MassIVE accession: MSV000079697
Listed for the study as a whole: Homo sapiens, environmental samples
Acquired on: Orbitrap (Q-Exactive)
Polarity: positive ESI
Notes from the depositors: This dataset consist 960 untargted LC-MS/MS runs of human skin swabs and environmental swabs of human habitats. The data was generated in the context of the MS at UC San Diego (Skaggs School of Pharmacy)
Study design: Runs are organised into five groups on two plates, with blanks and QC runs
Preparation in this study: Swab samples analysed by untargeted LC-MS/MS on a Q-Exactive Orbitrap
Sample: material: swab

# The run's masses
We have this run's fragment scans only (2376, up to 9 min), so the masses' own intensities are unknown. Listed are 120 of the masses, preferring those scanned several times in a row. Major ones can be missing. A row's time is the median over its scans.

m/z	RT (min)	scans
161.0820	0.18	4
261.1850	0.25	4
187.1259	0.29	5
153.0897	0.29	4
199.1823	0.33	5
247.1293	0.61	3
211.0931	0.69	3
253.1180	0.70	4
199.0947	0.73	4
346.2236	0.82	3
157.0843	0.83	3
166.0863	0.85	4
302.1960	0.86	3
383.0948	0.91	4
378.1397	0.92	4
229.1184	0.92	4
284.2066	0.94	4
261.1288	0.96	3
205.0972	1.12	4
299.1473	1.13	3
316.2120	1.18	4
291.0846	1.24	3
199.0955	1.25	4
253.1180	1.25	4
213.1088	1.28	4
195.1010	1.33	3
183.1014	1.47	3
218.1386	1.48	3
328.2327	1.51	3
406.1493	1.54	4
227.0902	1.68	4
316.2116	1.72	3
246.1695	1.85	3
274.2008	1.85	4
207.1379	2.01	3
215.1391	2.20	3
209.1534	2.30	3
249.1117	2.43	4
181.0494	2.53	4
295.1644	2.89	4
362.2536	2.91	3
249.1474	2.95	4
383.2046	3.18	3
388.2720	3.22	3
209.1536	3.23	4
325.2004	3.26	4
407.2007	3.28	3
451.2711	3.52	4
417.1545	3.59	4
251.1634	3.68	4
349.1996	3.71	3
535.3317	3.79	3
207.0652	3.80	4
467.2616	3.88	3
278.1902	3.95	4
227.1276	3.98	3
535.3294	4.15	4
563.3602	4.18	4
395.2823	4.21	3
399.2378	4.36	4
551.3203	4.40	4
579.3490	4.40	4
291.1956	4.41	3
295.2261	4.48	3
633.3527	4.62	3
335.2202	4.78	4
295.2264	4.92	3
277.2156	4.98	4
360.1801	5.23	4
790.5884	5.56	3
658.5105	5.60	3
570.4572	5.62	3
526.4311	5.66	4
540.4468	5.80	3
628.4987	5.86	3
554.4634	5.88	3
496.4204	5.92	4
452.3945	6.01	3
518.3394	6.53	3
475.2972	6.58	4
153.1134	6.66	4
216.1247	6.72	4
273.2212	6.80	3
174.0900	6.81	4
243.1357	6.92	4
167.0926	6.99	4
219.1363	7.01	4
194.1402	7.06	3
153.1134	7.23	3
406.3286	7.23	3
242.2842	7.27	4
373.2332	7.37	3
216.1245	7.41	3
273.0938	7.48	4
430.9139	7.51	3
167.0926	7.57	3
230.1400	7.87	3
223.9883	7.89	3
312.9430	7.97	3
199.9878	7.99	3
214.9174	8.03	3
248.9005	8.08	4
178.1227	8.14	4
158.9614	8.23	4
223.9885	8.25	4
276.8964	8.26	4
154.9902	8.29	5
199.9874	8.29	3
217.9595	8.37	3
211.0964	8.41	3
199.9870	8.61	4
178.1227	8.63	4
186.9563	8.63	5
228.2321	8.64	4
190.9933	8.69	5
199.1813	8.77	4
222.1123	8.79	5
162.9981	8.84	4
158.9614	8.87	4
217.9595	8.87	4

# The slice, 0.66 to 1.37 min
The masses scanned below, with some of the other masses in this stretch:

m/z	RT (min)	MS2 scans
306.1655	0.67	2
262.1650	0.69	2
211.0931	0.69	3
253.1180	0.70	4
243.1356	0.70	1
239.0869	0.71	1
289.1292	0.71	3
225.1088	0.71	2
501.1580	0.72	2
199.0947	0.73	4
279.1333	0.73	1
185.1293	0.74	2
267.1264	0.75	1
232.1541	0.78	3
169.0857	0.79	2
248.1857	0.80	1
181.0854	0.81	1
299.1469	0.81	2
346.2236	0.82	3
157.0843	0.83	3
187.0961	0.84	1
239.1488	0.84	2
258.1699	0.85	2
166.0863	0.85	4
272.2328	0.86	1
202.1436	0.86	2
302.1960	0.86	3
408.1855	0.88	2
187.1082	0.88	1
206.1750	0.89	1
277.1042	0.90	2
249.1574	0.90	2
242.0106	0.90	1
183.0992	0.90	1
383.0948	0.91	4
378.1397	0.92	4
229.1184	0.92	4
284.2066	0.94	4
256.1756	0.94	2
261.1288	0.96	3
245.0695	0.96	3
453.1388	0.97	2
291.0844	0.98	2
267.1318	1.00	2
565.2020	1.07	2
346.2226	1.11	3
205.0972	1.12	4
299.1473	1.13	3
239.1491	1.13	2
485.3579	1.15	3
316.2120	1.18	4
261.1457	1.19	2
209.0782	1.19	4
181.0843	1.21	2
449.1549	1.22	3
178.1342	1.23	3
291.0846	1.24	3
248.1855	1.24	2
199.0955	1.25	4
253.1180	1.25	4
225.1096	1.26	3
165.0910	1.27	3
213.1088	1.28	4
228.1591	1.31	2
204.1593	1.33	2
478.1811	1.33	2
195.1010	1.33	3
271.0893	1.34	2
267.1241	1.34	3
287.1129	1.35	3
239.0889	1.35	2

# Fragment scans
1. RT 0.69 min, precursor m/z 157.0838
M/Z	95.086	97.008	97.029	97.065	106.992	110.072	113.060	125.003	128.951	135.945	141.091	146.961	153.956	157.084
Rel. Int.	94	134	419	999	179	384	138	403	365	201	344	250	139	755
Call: Best ion formula, uncertain: C6H14NaO3+. This spectrum alone may not be enough to confirm it. Some main peaks are unassigned, so the spectrum may be mixed.

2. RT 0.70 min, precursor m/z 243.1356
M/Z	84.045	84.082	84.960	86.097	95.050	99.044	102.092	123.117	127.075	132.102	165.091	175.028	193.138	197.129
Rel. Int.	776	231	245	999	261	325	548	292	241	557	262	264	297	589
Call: Low-mass fragments fit 132.102 C6H14NO2+, 127.075 C7H11O2+, 123.117 C9H15+, 102.092 C5H12NO+, 99.044 C5H7O2+, 95.050 C6H7O+, 86.097 C5H12N+, 84.045 C4H6NO+. Often a marker: 86.097 (leucine or isoleucine immonium), 84.045 (glutamate or glutamine fragment); isomers are possible. No confident formula. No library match.

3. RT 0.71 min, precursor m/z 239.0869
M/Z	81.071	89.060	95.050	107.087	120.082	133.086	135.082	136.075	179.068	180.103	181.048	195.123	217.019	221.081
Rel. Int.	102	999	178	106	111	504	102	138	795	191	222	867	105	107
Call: Low-mass fragments fit 95.050 C6H7O+. No confident formula. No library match.

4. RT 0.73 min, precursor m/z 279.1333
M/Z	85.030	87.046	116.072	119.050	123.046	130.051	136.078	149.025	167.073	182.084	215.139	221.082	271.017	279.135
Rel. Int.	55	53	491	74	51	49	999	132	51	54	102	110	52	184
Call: Ion formula C14H19N2O4+; adduct and structure open. Some main peaks are unassigned, so the spectrum may be mixed.

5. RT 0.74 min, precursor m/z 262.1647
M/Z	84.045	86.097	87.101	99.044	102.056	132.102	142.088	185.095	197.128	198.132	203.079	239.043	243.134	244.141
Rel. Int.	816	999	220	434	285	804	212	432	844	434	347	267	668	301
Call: Ion formula C12H24NO5+; adduct and structure open. A better scan would help confirm this.

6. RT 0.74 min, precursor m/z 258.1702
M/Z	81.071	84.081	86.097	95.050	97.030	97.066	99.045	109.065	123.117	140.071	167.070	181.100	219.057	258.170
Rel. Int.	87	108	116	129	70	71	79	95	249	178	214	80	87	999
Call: Best ion formula, uncertain: C13H24NO4+. A better scan would help confirm this.

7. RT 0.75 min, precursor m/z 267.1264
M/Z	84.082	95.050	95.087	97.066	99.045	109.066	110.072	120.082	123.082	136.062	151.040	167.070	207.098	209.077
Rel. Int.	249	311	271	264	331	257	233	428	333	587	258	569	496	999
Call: No confident formula. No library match.

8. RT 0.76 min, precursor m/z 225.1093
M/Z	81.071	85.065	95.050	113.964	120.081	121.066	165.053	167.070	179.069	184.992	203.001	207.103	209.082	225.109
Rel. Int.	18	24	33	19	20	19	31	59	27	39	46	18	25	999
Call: Low-mass fragments fit 85.065 C5H9O+. No confident formula. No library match.

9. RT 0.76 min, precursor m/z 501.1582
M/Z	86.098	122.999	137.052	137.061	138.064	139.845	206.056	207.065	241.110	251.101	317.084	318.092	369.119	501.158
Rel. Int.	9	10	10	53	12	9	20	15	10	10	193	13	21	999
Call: Best ion formula, uncertain: C20H30NaO13+. A better scan would help confirm this.
Possible structures for C20H30O13 [M+Na]+ (probability):
Kelampayoside A, COc1cc(OC2OC(COC3OCC(O)(CO)C3O)C(O)C(O)C2O)cc(OC)c1OC, p=0.14
COc1cc(OC2OC(COC3OCC(O)C(O)C3O)C(O)C(O)C2O)cc(OC)c1OC, p=0.03
not listed, p=0.83
Peak assignments:
m/z 207.065 C11H11O4+
m/z 317.084 C11H18NaO9+
m/z 369.119 C17H21O9+
m/z 501.158 C20H30NaO13+ precursor

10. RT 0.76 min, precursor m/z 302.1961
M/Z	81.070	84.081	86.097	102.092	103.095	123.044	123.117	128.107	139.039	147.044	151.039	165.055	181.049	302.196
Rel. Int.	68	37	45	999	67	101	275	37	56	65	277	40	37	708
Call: [M+H]+ of C15H27NO5, probably CC1(C)CC(OC(=O)CCC(=O)O)CC(C)(C)N1CCO.
Possible structures for C15H27NO5 [M+H]+ (probability):
CC1(C)CC(OC(=O)CCC(=O)O)CC(C)(C)N1CCO, p=0.71
not listed, p=0.29
Peak assignments:
m/z 81.070 C6H9+
m/z 86.097 C5H12N+
m/z 102.092 C5H12NO+
m/z 123.044 C7H7O2+
m/z 123.117 C9H15+
m/z 139.039 C7H7O3+
m/z 147.044 C9H7O2+
m/z 151.039 C8H7O3+
m/z 302.196 C15H28NO5+ precursor

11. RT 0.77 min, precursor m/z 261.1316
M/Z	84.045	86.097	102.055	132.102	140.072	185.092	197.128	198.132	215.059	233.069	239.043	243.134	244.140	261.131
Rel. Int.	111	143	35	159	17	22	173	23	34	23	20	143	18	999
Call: Low-mass fragments fit 132.102 C6H14NO2+, 102.055 C4H8NO2+, 86.097 C5H12N+, 84.045 C4H6NO+. Often a marker: 86.097 (leucine or isoleucine immonium), 84.045 (glutamate or glutamine fragment); isomers are possible. No confident formula. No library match.

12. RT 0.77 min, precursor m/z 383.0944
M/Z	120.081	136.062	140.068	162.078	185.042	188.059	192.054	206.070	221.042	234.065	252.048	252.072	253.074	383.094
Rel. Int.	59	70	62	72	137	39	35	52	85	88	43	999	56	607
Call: Best ion formula, uncertain: C15H20NaO10+. Some main peaks are unassigned, so the spectrum may be mixed.

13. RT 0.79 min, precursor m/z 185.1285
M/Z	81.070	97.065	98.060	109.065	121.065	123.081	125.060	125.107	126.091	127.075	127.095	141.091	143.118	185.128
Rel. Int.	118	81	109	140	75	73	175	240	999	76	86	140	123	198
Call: Ion C9H17N2O2+, likely [M+H]+ of C9H16N2O2; structure open.
Possible structures for C9H16N2O2 [M+H]+ (probability):
N-[3-(2-oxopyrrolidin-1-yl)propyl]acetamide, CC(=O)NCCCN1CCCC1=O, p=0.41
not listed, p=0.59
Peak assignments:
m/z 81.070 C6H9+
m/z 97.065 C6H9O+ (loss of C3H8N2O)
m/z 98.060 C5H8NO+ (loss of C4H9NO)
m/z 109.065 C7H9O+ (loss of C2H8N2O)
m/z 121.065 C8H9O+
m/z 125.060 C7H9O2+ (loss of C2H8N2)
m/z 126.091 C7H12NO+ (loss of C2H5NO)
m/z 127.075 C7H11O2+ (loss of C2H6N2)
m/z 141.091 C8H13O2+ (loss of CH4N2)
m/z 143.118 C7H15N2O+ (loss of C2H2O)
m/z 185.128 C9H17N2O2+ precursor

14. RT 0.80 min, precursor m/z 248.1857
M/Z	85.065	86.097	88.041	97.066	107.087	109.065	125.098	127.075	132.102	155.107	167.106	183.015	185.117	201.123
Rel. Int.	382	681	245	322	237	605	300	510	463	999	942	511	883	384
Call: Best ion formula, uncertain: C12H26NO4+.
Peak assignments:
m/z 85.065 C5H9O+
m/z 109.065 C7H9O+
m/z 127.075 C7H11O2+
m/z 155.107 C9H15O2+
m/z 167.106 C10H15O2+
m/z 185.117 C10H17O3+

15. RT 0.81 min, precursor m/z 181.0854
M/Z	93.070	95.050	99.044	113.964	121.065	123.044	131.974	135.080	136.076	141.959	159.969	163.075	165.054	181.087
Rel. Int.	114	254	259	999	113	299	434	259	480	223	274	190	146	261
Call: Best ion formula, uncertain: C10H13O3+. Some main peaks are unassigned, so the spectrum may be mixed.

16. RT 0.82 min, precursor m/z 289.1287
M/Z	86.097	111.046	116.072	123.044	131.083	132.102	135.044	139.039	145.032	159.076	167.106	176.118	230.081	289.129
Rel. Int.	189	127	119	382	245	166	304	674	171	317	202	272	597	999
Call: Ion C14H17N4O3+, likely [M+H]+ of C14H16N4O3; structure open.
Peak assignments:
m/z 86.097 C5H12N+
m/z 123.044 C7H7O2+
m/z 135.044 C8H7O2+
m/z 139.039 C7H7O3+
m/z 159.076 C6H11N2O3+
m/z 167.106 C10H15O2+
m/z 176.118 C10H14N3+
m/z 230.081 C13H12NO3+ (loss of CH5N3)
m/z 289.129 C14H17N4O3+ precursor

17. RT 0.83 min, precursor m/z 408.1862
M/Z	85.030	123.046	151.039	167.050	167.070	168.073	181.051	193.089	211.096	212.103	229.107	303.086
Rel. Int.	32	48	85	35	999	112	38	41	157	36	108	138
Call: Tentatively COc1cc(CC(O)CO)cc(OC)c1OC1OC(CO)C(O)C(O)C1O or a related isomer (C17H26O10, [M+NH4]+).
Peak assignments:
m/z 151.039 C8H7O3+
m/z 167.070 C9H11O3+
m/z 211.096 C11H15O4+
m/z 229.107 C11H17O5+

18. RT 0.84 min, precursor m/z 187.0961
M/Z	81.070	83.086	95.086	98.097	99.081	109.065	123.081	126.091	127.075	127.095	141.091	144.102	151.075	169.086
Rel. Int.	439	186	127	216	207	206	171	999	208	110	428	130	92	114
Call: Ion C9H15O4+, likely [M+H]+ of C9H14O4; structure open.
Peak assignments:
m/z 81.070 C6H9+
m/z 83.086 C6H11+
m/z 95.086 C7H11+ (loss of C2H4O4)
m/z 99.081 C6H11O+ (loss of C3H4O3)
m/z 109.065 C7H9O+ (loss of C2H6O3)
m/z 127.075 C7H11O2+ (loss of C2H4O2)
m/z 141.091 C8H13O2+ (loss of CH2O2)
m/z 151.075 C9H11O2+ (loss of 2 H2O)
m/z 169.086 C9H13O3+ (loss of H2O)

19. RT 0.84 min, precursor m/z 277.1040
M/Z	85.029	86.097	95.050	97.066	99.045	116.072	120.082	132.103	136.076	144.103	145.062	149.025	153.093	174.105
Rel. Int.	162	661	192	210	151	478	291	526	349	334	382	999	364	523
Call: Neutral losses: C5H8O4 to 145.062. Low-mass fragments fit 86.097 C5H12N+. Often a marker: 86.097 (leucine or isoleucine immonium); isomers are possible. No confident formula. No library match.

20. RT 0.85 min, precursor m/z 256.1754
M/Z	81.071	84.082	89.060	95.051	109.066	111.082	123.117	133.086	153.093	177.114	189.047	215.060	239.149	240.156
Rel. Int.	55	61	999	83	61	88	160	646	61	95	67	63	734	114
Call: Best ion formula, uncertain: C10H26NO6+. A better scan would help confirm this.
Possible structures for C10H22O6 [M+NH4]+ (probability):
pentaethylene glycol, OCCOCCOCCOCCOCCO, p=0.14
not listed, p=0.86
Peak assignments:
m/z 81.071 C6H9+
m/z 89.060 C4H9O2+
m/z 123.117 C9H15+
m/z 133.086 C6H13O3+
m/z 239.149 C10H23O6+ (loss of NH3)

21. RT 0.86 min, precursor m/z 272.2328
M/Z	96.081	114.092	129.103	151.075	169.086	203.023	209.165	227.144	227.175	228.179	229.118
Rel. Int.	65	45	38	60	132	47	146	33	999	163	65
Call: Neutral losses: C2H7N to 227.175. Low-mass fragments fit 96.081 C6H10N+. Formula candidates: C14H30N3O2+ 0.18. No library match.

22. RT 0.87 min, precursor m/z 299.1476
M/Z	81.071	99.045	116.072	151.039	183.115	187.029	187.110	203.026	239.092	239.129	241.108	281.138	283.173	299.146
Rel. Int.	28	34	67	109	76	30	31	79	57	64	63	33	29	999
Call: Neutral losses: H2O to 281.138. No confident formula. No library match.

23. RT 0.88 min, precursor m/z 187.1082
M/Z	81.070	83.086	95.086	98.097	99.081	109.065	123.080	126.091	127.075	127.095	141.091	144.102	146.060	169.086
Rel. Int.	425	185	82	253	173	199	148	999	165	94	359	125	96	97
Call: Ion C8H15N2O3+, likely [M+H]+ of C8H14N2O3; structure open.
Peak assignments:
m/z 81.070 C6H9+
m/z 83.086 C6H11+
m/z 95.086 C7H11+ (loss of CH4N2O3)
m/z 98.097 C6H12N+ (loss of C2H3NO3)
m/z 99.081 C6H11O+ (loss of C2H4N2O2)
m/z 109.065 C7H9O+ (loss of CH6N2O2)
m/z 126.091 C7H12NO+ (loss of CH3NO2)
m/z 127.075 C7H11O2+ (loss of CH4N2O)
m/z 144.102 C7H14NO2+ (loss of HNCO)

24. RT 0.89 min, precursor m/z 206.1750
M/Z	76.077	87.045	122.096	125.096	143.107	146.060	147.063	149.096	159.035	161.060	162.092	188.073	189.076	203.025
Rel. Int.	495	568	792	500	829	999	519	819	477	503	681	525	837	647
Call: Best ion formula, uncertain: C10H24NO3+. A better scan would help confirm this. Some main peaks are unassigned, so the spectrum may be mixed.

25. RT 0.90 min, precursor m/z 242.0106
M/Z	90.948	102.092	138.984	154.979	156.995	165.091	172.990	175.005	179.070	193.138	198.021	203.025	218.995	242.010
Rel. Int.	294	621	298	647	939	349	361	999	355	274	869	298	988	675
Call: Reads as iron adduct ion (FeC8H12NO4+).

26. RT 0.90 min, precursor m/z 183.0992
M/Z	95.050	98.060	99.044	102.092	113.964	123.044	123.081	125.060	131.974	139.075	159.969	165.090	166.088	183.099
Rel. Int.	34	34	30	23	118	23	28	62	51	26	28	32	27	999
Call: Ion formula C6H11N6O+; adduct and structure open. Possibly formed in the source.

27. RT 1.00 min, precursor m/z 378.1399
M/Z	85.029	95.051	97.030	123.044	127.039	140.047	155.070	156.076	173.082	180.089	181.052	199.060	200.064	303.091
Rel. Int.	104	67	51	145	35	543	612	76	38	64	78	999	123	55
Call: [M+NH4]+ of C15H20O10: Glucosyringic acid, COc1cc(C(=O)O)cc(OC)c1OC1OC(CO)C(O)C(O)C1O, or an isomer much like it. Likely class: Tannins.
Possible structures for C15H20O10 [M+NH4]+ (probability):
Glucosyringic acid, COc1cc(C(=O)O)cc(OC)c1OC1OC(CO)C(O)C(O)C1O, p=0.40
Benzoic acid + 1O, 2MeO, O-Hex, COc1cc(C(=O)OC2OC(CO)C(O)C(O)C2O)cc(OC)c1O, p=0.12
not listed, p=0.48
Peak assignments:
m/z 85.029 C4H5O2+
m/z 123.044 C7H7O2+
m/z 140.047 C7H8O3+•
m/z 155.070 C8H11O3+
m/z 199.060 C9H11O5+

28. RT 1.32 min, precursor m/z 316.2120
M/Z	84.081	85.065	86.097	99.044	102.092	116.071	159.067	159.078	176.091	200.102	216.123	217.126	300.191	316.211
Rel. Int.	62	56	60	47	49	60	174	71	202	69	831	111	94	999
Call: [M+H]+ of C16H29NO5; best candidate, uncertain: COC(=O)CCC(=O)OCCN1C(C)(C)CC(O)CC1(C)C.
Possible structures for C16H29NO5 [M+H]+ (probability):
COC(=O)CCC(=O)OCCN1C(C)(C)CC(O)CC1(C)C, p=0.62
C=C(CC(=O)OC)OOCCN1C(C)(C)CC(O)CC1(C)C, p=0.06
COC(=O)CCC(=O)OCCN1C(C)(C)CCC(O)C1(C)C, p=0.03
not listed, p=0.29
Peak assignments:
m/z 84.081 C5H10N+
m/z 85.065 C5H9O+
m/z 86.097 C5H12N+
m/z 99.044 C5H7O2+
m/z 102.092 C5H12NO+
m/z 116.071 C5H10NO2+
m/z 176.091 C7H14NO4+
m/z 216.123 C10H18NO4+
m/z 316.211 C16H30NO5+ precursor

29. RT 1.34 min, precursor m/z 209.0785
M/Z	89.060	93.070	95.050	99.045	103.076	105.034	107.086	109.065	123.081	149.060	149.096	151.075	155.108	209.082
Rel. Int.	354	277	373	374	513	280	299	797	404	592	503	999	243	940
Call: Low-mass fragments fit 109.065 C7H9O+, 107.086 C8H11+, 103.076 C5H11O2+, 99.045 C5H7O2+, 95.050 C6H7O+, 93.070 C7H9+, 89.060 C4H9O2+. Often a marker: 89.060 (polyethylene glycol unit); isomers are possible. No confident formula. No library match.

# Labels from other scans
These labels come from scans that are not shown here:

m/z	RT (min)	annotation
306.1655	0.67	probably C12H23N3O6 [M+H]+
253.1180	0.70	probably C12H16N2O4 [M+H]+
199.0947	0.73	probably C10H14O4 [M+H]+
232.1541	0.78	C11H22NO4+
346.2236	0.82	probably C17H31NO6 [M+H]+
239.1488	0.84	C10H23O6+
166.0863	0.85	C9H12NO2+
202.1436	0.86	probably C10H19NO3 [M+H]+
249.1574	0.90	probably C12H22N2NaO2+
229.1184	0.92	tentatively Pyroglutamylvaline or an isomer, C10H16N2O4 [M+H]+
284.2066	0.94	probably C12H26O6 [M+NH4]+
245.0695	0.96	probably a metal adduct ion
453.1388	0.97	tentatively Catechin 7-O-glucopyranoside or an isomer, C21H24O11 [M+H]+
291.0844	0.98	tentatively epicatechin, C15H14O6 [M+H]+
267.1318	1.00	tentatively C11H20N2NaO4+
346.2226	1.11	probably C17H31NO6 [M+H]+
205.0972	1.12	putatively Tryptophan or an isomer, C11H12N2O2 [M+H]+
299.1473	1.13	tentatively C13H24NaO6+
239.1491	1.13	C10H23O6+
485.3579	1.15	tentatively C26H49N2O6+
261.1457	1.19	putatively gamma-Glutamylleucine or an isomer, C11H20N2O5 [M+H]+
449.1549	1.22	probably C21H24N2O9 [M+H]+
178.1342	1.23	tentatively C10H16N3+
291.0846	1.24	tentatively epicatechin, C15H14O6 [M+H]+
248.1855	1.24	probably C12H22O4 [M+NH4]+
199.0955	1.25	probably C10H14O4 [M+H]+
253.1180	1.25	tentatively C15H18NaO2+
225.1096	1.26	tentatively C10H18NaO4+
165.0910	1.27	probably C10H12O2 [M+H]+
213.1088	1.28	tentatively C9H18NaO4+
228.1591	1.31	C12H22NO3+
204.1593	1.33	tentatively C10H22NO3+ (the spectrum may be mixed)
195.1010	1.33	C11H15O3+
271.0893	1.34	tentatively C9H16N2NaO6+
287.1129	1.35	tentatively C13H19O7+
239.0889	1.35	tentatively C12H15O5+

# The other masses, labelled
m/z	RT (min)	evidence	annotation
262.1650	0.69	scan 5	probably C12H24NO5+
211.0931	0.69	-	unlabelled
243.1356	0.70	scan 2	unlabelled
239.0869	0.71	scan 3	unlabelled
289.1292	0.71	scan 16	probably C14H16N4O3 [M+H]+
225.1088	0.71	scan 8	unlabelled
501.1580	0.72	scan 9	tentatively C20H30NaO13+
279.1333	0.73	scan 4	probably C14H19N2O4+ (the spectrum may be mixed)
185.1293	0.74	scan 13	probably C9H16N2O2 [M+H]+
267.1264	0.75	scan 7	unlabelled
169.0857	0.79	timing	probably [M+H-H2O]+ of the molecule that gives 187.0961 (C9H14O4)
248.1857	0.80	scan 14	tentatively C12H26NO4+
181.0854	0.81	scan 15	tentatively C10H13O3+ (the spectrum may be mixed)
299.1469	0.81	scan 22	unlabelled
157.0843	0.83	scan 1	tentatively C6H14NaO3+ (the spectrum may be mixed)
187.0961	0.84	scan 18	probably C9H14O4 [M+H]+
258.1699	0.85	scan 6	tentatively C13H24NO4+
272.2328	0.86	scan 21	unlabelled
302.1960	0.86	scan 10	likely CC1(C)CC(OC(=O)CCC(=O)O)CC(C)(C)N1CCO, C15H27NO5 [M+H]+, usually a lab contaminant
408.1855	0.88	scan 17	tentatively COc1cc(CC(O)CO)cc(OC)c1OC1OC(CO)C(O)C(O)C1O or an isomer, C17H26O10 [M+NH4]+
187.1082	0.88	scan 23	probably C8H14N2O3 [M+H]+
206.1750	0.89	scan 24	tentatively C10H24NO3+ (the spectrum may be mixed)
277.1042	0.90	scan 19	unlabelled
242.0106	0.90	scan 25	probably an iron adduct ion
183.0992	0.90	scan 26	probably C6H11N6O+
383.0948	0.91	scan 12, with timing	probably [M+Na]+ of the molecule that gives 378.1397 (Glucosyringic acid or an isomer)
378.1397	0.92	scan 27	Glucosyringic acid or an isomer, C15H20O10 [M+NH4]+
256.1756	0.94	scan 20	tentatively C10H26NO6+
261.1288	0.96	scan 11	unlabelled
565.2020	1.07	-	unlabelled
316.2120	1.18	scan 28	tentatively COC(=O)CCC(=O)OCCN1C(C)(C)CC(O)CC1(C)C, C16H29NO5 [M+H]+, usually a lab contaminant
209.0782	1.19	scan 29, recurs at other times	unlabelled (perhaps background, or a peak's tail)
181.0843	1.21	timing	probably [M+H-H2O]+ of the molecule that gives 199.0955 (C10H14O4)
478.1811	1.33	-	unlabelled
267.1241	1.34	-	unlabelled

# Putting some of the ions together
- At 0.84 min, 2 masses probably come from one molecule, C9H14O4: 187.0961 [M+H]+ and 169.0857 [M+H-H2O]+.
- At 0.92 min, 2 masses probably come from one molecule, Glucosyringic acid or an isomer (C15H20O10): 378.1397 [M+NH4]+ and 383.0948 [M+Na]+.
- At 1.25 min, 2 masses probably come from one molecule, C10H14O4: 199.0955 [M+H]+ and 181.0843 [M+H-H2O]+.